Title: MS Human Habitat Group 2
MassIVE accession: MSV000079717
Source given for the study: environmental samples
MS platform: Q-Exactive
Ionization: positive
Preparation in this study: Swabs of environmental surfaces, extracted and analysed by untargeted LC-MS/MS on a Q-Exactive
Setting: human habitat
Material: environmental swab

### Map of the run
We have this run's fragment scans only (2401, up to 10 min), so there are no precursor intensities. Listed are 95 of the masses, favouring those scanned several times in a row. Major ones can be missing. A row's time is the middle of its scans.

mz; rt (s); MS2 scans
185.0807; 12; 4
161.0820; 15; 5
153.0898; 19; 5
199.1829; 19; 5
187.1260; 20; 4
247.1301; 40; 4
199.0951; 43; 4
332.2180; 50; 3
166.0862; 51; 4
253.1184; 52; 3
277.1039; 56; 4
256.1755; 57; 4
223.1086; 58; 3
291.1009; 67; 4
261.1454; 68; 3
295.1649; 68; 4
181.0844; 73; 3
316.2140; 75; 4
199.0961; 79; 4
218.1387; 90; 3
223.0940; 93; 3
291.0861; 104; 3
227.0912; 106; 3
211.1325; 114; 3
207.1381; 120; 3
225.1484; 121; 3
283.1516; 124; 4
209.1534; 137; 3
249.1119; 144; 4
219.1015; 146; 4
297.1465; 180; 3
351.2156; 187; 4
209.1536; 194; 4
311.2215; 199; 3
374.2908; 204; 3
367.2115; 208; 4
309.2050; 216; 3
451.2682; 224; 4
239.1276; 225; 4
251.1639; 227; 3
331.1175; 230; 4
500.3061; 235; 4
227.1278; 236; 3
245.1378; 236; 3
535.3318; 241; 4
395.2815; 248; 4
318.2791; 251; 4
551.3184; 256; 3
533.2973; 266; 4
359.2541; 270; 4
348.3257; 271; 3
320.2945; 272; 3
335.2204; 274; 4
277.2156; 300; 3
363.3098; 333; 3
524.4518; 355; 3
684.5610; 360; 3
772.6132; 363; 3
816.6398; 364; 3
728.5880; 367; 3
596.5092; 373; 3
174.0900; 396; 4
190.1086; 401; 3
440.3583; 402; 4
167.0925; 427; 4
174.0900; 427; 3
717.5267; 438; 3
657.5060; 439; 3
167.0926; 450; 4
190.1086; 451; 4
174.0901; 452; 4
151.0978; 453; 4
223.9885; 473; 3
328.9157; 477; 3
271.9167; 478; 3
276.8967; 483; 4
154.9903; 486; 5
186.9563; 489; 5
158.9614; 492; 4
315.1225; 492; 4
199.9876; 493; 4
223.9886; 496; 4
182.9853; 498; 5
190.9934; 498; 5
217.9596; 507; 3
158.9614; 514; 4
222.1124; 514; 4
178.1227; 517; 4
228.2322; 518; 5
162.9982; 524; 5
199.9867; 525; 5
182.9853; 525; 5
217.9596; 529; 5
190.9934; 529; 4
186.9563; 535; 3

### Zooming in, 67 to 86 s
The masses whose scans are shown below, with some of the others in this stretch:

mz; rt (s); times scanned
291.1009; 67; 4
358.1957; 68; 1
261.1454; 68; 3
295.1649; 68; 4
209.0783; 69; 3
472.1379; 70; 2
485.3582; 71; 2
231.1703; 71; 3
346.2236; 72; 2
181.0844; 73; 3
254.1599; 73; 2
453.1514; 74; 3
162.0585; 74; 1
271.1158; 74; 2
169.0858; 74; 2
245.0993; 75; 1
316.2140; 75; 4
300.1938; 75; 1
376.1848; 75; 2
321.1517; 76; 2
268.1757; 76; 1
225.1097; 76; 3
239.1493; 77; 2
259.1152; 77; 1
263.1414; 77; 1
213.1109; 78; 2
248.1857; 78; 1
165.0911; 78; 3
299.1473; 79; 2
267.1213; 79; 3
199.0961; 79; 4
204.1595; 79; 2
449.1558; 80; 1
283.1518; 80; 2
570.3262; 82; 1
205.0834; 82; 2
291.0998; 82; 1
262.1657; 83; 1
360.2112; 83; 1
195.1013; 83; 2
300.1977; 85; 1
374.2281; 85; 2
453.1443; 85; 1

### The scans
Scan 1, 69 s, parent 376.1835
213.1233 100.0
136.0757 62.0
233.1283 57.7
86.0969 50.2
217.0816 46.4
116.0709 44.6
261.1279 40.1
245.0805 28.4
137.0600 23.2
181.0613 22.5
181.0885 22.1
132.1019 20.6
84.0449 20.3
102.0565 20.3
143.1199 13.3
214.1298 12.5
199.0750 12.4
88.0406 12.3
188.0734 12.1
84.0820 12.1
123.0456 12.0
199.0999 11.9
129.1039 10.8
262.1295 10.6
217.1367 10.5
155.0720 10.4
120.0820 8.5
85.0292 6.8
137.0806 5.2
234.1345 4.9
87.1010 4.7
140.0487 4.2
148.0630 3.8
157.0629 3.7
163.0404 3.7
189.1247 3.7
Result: Fragments with one fitting formula: 116.0709 C5H10NO2+, 86.0969 C5H12N+, 85.0292 C4H5O2+, 84.0449 C4H6NO+.

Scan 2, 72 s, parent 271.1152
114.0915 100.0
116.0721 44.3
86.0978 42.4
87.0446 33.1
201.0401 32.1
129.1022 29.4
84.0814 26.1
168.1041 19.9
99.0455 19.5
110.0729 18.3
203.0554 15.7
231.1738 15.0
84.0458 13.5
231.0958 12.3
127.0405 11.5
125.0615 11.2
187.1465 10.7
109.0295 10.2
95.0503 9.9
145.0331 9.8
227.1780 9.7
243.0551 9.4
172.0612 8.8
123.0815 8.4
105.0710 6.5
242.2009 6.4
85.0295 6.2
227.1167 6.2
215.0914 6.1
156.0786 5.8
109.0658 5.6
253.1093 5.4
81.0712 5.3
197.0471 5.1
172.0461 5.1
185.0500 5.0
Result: Fragments with one fitting formula: 114.0915 C6H12NO+, 87.0446 C4H7O2+, 84.0814 C5H10N+.

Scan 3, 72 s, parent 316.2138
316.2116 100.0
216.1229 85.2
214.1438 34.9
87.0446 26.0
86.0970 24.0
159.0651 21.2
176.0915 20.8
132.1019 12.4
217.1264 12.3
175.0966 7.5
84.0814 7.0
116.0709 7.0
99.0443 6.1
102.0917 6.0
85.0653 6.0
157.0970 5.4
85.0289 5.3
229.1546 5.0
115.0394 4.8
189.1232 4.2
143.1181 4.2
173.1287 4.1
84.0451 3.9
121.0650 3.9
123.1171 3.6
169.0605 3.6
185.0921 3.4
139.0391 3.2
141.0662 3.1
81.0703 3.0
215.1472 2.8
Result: Ion formula probably C16H30NO5+. (p = 0.71).
Peaks: 316.2116 = C16H30NO5+ (precursor) | 216.1229 = C10H18NO4+ | 214.1438 = C11H20NO3+ | 176.0915 = C7H14NO4+ | 175.0966 = C8H15O4+ | 159.0651 = C7H11O4+ | 132.1019 = C6H14NO2+ | 123.1171 = C9H15+ | 121.0650 = C8H9O+ | 116.0709 = C5H10NO2+ | 115.0394 = C5H7O3+ | 102.0917 = C5H12NO+ | 99.0443 = C5H7O2+ | 87.0446 = C4H7O2+ | 86.0970 = C5H12N+ | 85.0653 = C5H9O+ | 85.0289 = C4H5O2+ | 84.0814 = C5H10N+ | 84.0451 = C4H6NO+
Ranked candidates for C16H29NO5 [M+H]+: COC(=O)CCC(=O)OCCN1C(C)(C)CC(O)CC1(C)C, p=0.42 | not listed, p=0.58

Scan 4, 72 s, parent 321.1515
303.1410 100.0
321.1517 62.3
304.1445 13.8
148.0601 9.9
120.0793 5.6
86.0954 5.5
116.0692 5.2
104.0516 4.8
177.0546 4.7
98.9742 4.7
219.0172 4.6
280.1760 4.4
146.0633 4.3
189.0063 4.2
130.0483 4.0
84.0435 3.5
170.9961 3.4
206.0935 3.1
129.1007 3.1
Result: Mass differences fit H2O to 303.1410.

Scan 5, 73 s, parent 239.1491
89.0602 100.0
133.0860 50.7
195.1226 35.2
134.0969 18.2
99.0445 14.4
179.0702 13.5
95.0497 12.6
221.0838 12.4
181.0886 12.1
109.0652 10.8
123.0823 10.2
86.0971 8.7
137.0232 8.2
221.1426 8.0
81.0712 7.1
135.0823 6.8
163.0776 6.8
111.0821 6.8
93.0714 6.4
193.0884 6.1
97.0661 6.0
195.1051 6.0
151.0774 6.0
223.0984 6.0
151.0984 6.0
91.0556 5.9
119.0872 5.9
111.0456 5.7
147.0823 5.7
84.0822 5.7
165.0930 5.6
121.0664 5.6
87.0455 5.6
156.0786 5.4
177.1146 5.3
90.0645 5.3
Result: Tentatively pentaethylene glycol, OCCOCCOCCOCCOCCO or a related isomer (C10H22O6, [M+H]+). (p = 0.58).
Peaks: 195.1226 = C8H19O5+ | 133.0860 = C6H13O3+ | 109.0652 = C7H9O+ | 99.0445 = C5H7O2+ | 95.0497 = C6H7O+ | 89.0602 = C4H9O2+
Ranked candidates for C10H22O6 [M+H]+: pentaethylene glycol, OCCOCCOCCOCCOCCO, p=0.43 | not listed, p=0.57

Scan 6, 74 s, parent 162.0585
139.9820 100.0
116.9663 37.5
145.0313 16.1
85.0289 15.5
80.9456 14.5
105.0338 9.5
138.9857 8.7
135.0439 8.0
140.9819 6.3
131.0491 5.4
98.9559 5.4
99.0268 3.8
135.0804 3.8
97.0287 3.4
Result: Mass differences fit NH3 to 145.0313. Fragments with one fitting formula: 85.0289 C4H5O2+.

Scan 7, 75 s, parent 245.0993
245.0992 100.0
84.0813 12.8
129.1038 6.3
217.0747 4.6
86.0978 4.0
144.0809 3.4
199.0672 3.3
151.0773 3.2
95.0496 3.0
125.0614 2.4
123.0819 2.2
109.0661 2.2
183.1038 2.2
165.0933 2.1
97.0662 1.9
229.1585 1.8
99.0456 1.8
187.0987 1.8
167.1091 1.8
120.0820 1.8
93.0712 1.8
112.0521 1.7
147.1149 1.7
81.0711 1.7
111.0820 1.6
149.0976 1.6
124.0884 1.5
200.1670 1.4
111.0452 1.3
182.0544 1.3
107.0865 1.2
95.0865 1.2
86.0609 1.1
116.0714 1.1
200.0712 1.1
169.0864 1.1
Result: Fragments with one fitting formula: 95.0496 C6H7O+.

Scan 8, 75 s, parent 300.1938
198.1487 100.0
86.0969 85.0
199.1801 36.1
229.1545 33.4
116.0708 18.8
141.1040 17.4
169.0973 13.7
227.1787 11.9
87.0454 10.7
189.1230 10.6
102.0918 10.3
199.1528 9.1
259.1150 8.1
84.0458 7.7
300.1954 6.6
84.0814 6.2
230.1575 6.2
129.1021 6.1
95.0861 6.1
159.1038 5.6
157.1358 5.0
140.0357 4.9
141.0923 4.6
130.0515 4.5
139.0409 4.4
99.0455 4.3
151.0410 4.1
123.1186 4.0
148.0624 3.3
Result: Fragments with one fitting formula: 169.0973 C8H13N2O2+, 116.0708 C5H10NO2+, 102.0918 C5H12NO+, 95.0861 C7H11+, 86.0969 C5H12N+, 84.0814 C5H10N+.

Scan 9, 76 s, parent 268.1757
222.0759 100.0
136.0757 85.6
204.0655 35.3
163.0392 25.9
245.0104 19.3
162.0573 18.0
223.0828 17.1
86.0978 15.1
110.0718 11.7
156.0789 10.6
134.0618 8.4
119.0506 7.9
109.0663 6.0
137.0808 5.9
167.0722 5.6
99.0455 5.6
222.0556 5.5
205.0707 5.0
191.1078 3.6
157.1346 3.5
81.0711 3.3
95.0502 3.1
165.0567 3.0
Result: Ion formula probably C11H26NO6+. A better scan would help confirm this. Some main peaks are unassigned, so the spectrum may be mixed.

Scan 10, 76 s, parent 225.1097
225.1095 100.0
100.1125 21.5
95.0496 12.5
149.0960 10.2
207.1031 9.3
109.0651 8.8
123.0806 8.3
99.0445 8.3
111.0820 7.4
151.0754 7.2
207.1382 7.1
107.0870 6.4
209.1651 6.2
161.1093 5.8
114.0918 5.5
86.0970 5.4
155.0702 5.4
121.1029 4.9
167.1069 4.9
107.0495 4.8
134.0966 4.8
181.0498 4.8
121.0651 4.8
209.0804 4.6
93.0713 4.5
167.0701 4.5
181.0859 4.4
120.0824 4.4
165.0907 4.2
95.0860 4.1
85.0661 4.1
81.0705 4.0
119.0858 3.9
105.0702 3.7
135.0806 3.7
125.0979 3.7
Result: Fragments with one fitting formula: 134.0966 C9H12N+, 99.0445 C5H7O2+, 95.0860 C7H11+, 86.0970 C5H12N+, 81.0705 C6H9+.

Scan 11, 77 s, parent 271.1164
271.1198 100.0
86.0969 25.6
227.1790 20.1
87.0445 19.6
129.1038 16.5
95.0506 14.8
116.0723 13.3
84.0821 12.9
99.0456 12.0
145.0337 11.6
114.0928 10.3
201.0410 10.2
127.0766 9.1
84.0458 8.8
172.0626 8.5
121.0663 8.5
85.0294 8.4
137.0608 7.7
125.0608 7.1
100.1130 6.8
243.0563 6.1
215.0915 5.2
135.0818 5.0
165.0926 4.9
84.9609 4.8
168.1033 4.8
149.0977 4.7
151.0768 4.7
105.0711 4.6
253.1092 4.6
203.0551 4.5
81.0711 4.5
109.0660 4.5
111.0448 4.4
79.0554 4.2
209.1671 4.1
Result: Mass differences fit C5H8 to 203.0551. Fragments with one fitting formula: 111.0448 C6H7O2+, 87.0445 C4H7O2+, 86.0969 C5H12N+.

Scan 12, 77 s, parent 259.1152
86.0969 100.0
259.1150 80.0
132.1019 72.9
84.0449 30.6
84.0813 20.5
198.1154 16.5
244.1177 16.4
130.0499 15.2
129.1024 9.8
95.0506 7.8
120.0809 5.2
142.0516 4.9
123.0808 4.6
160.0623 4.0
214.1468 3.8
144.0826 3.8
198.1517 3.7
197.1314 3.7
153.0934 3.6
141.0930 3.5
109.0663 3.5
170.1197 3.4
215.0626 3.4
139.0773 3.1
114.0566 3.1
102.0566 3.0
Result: Fragments with one fitting formula: 129.1024 C6H13N2O+, 120.0809 C8H10N+, 86.0969 C5H12N+, 84.0813 C5H10N+, 84.0449 C4H6NO+. Candidate ion formulas, none certain: C8H15N6O4+ 0.18.

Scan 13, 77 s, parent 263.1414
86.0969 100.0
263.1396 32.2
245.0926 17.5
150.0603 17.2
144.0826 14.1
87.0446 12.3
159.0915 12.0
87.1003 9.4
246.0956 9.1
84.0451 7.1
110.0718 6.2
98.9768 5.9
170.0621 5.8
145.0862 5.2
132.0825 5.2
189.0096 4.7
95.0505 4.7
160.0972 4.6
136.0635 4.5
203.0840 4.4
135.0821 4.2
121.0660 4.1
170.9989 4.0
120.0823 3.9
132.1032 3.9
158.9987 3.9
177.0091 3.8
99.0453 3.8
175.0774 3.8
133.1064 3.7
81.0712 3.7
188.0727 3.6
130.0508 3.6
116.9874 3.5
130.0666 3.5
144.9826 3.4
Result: Fragments with one fitting formula: 87.0446 C4H7O2+, 86.0969 C5H12N+, 84.0451 C4H6NO+. Candidate ion formulas, none certain: C11H23N2O3S+ 0.15. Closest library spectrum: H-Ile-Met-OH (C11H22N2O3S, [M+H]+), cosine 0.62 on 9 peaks; too weak to name it.

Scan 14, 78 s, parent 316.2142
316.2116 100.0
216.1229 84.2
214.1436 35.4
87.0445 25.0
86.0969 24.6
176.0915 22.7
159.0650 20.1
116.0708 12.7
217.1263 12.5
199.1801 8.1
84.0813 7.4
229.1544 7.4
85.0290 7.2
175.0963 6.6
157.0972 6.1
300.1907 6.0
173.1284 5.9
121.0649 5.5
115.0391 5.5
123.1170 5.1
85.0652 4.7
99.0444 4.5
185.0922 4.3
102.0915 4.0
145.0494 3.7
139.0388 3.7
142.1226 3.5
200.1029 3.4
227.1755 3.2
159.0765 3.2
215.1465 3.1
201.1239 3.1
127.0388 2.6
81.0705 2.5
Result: Fragments with one fitting formula: 123.1170 C9H15+, 116.0708 C5H10NO2+, 115.0391 C5H7O3+, 99.0444 C5H7O2+, 87.0445 C4H7O2+, 86.0969 C5H12N+, 85.0652 C5H9O+, 85.0290 C4H5O2+, 84.0813 C5H10N+.

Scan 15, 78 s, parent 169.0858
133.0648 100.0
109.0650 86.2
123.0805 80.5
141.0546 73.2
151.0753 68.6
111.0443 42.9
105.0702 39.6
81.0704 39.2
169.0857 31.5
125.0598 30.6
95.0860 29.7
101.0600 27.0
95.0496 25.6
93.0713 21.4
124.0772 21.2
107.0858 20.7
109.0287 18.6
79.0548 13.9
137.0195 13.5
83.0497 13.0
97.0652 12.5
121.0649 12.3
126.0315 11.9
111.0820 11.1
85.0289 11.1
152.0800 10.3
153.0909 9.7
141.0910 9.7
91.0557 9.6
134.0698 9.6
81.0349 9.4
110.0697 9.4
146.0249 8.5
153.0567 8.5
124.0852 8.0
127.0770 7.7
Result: Ion formula C9H13O3+; adduct and structure open. (p = 1.00).
Peaks: 169.0857 = C9H13O3+ (precursor) | 151.0753 = C9H11O2+ | 141.0910 = C8H13O2+ | 141.0546 = C7H9O3+ | 133.0648 = C9H9O+ | 126.0315 = C6H6O3+• | 125.0598 = C7H9O2+ | 123.0805 = C8H11O+ | 121.0649 = C8H9O+ | 111.0443 = C6H7O2+ | 109.0650 = C7H9O+ | 109.0287 = C6H5O2+ | 107.0858 = C8H11+ | 105.0702 = C8H9+ | 101.0600 = C5H9O2+ | 97.0652 = C6H9O+ | 95.0860 = C7H11+ | 95.0496 = C6H7O+ | 85.0289 = C4H5O2+ | 83.0497 = C5H7O+ | 81.0704 = C6H9+ | 79.0548 = C6H7+

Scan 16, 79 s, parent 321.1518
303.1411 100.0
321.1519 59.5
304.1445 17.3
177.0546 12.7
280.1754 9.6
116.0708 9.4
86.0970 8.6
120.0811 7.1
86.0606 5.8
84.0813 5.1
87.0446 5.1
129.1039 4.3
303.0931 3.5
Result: Mass differences fit H2O to 303.1411. Fragments with one fitting formula: 120.0811 C8H10N+, 116.0708 C5H10NO2+, 87.0446 C4H7O2+, 86.0970 C5H12N+, 86.0606 C4H8NO+, 84.0813 C5H10N+.

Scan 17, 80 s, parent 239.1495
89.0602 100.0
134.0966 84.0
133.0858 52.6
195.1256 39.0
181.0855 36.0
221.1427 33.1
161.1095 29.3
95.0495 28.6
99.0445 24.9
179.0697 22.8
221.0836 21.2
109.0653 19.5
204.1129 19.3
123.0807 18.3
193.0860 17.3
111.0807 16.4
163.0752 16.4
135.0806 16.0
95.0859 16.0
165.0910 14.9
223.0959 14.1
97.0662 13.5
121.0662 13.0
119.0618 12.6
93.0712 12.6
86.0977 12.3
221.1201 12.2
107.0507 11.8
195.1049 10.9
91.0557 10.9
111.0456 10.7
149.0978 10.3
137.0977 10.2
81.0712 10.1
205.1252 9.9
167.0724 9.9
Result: Mass differences fit H2O + NH3 to 204.1129. Fragments with one fitting formula: 134.0966 C9H12N+, 89.0602 C4H9O2+.

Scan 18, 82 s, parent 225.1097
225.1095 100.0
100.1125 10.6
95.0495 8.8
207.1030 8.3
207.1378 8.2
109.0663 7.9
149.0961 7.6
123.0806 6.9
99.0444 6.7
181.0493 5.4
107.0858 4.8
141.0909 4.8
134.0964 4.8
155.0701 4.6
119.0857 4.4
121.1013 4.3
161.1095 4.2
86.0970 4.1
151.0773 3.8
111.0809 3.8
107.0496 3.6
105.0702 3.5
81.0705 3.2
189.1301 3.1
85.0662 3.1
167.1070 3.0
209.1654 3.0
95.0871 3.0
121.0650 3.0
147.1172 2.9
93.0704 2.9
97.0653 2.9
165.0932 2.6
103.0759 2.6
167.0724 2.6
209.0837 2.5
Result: Fragments with one fitting formula: 134.0964 C9H12N+, 111.0809 C7H11O+, 103.0759 C5H11O2+, 99.0444 C5H7O2+, 97.0653 C6H9O+, 86.0970 C5H12N+, 81.0705 C6H9+.

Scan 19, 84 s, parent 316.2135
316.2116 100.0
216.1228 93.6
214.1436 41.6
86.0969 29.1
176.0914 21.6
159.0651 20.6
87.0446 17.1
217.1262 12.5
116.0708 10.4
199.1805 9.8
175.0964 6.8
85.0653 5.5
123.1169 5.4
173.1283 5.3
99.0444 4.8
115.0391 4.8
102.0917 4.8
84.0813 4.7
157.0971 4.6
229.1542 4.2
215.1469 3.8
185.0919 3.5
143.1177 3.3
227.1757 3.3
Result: Ion formula probably C16H30NO5+. (p = 0.56).
Peaks: 316.2116 = C16H30NO5+ (precursor) | 216.1228 = C10H18NO4+ | 214.1436 = C11H20NO3+ | 176.0914 = C7H14NO4+ | 175.0964 = C8H15O4+ | 159.0651 = C7H11O4+ | 123.1169 = C9H15+ | 116.0708 = C5H10NO2+ | 115.0391 = C5H7O3+ | 102.0917 = C5H12NO+ | 99.0444 = C5H7O2+ | 87.0446 = C4H7O2+ | 86.0969 = C5H12N+ | 85.0653 = C5H9O+ | 84.0813 = C5H10N+
Ranked candidates for C16H29NO5 [M+H]+: COC(=O)CCC(=O)OCCN1C(C)(C)CC(O)CC1(C)C, p=0.18 | C=C(CC(=O)OC)OOCCN1C(C)(C)CC(O)CC1(C)C, p=0.07 | CC1(C)CC(O)CC(C)(C)N1CCOC(=O)CCCC(=O)O (in silico), p=0.04 | not listed, p=0.71

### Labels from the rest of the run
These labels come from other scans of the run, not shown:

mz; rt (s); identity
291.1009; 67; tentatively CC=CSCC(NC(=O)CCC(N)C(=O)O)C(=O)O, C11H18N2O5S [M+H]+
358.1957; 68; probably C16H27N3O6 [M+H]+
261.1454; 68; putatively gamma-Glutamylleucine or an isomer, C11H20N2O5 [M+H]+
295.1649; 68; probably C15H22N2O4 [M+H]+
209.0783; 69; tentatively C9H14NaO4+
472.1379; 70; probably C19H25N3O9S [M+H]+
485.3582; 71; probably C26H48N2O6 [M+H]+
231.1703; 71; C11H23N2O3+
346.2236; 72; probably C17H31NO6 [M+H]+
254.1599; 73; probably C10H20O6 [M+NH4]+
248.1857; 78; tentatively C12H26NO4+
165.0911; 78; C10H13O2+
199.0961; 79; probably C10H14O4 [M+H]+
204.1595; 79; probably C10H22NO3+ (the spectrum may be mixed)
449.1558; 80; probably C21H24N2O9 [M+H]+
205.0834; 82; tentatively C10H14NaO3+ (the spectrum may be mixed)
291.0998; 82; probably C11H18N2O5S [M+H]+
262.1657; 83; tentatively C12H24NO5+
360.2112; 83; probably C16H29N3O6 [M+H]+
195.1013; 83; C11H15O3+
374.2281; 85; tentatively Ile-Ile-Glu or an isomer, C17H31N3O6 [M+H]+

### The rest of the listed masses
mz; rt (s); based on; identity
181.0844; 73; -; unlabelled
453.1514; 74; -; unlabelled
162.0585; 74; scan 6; unlabelled
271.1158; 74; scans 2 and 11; unlabelled
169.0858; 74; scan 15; C9H13O3+
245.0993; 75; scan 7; unlabelled
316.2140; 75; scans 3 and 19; tentatively C16H30NO5+
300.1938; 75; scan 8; unlabelled
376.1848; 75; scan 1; unlabelled
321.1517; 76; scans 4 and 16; unlabelled
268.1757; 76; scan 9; tentatively C11H26NO6+ (the spectrum may be mixed)
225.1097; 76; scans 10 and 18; unlabelled
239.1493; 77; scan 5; tentatively pentaethylene glycol or an isomer, C10H22O6 [M+H]+, usually a lab contaminant
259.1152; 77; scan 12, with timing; probably [M+Na]+ of the molecule that gives 254.1599 (C10H20O6)
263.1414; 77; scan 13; unlabelled
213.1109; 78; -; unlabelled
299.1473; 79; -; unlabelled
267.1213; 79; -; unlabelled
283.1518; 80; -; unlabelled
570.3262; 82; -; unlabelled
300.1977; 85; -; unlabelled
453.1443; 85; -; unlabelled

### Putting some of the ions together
- At 73 s, 2 masses probably come from one molecule, C10H20O6: 254.1599 [M+NH4]+ and 259.1152 [M+Na]+.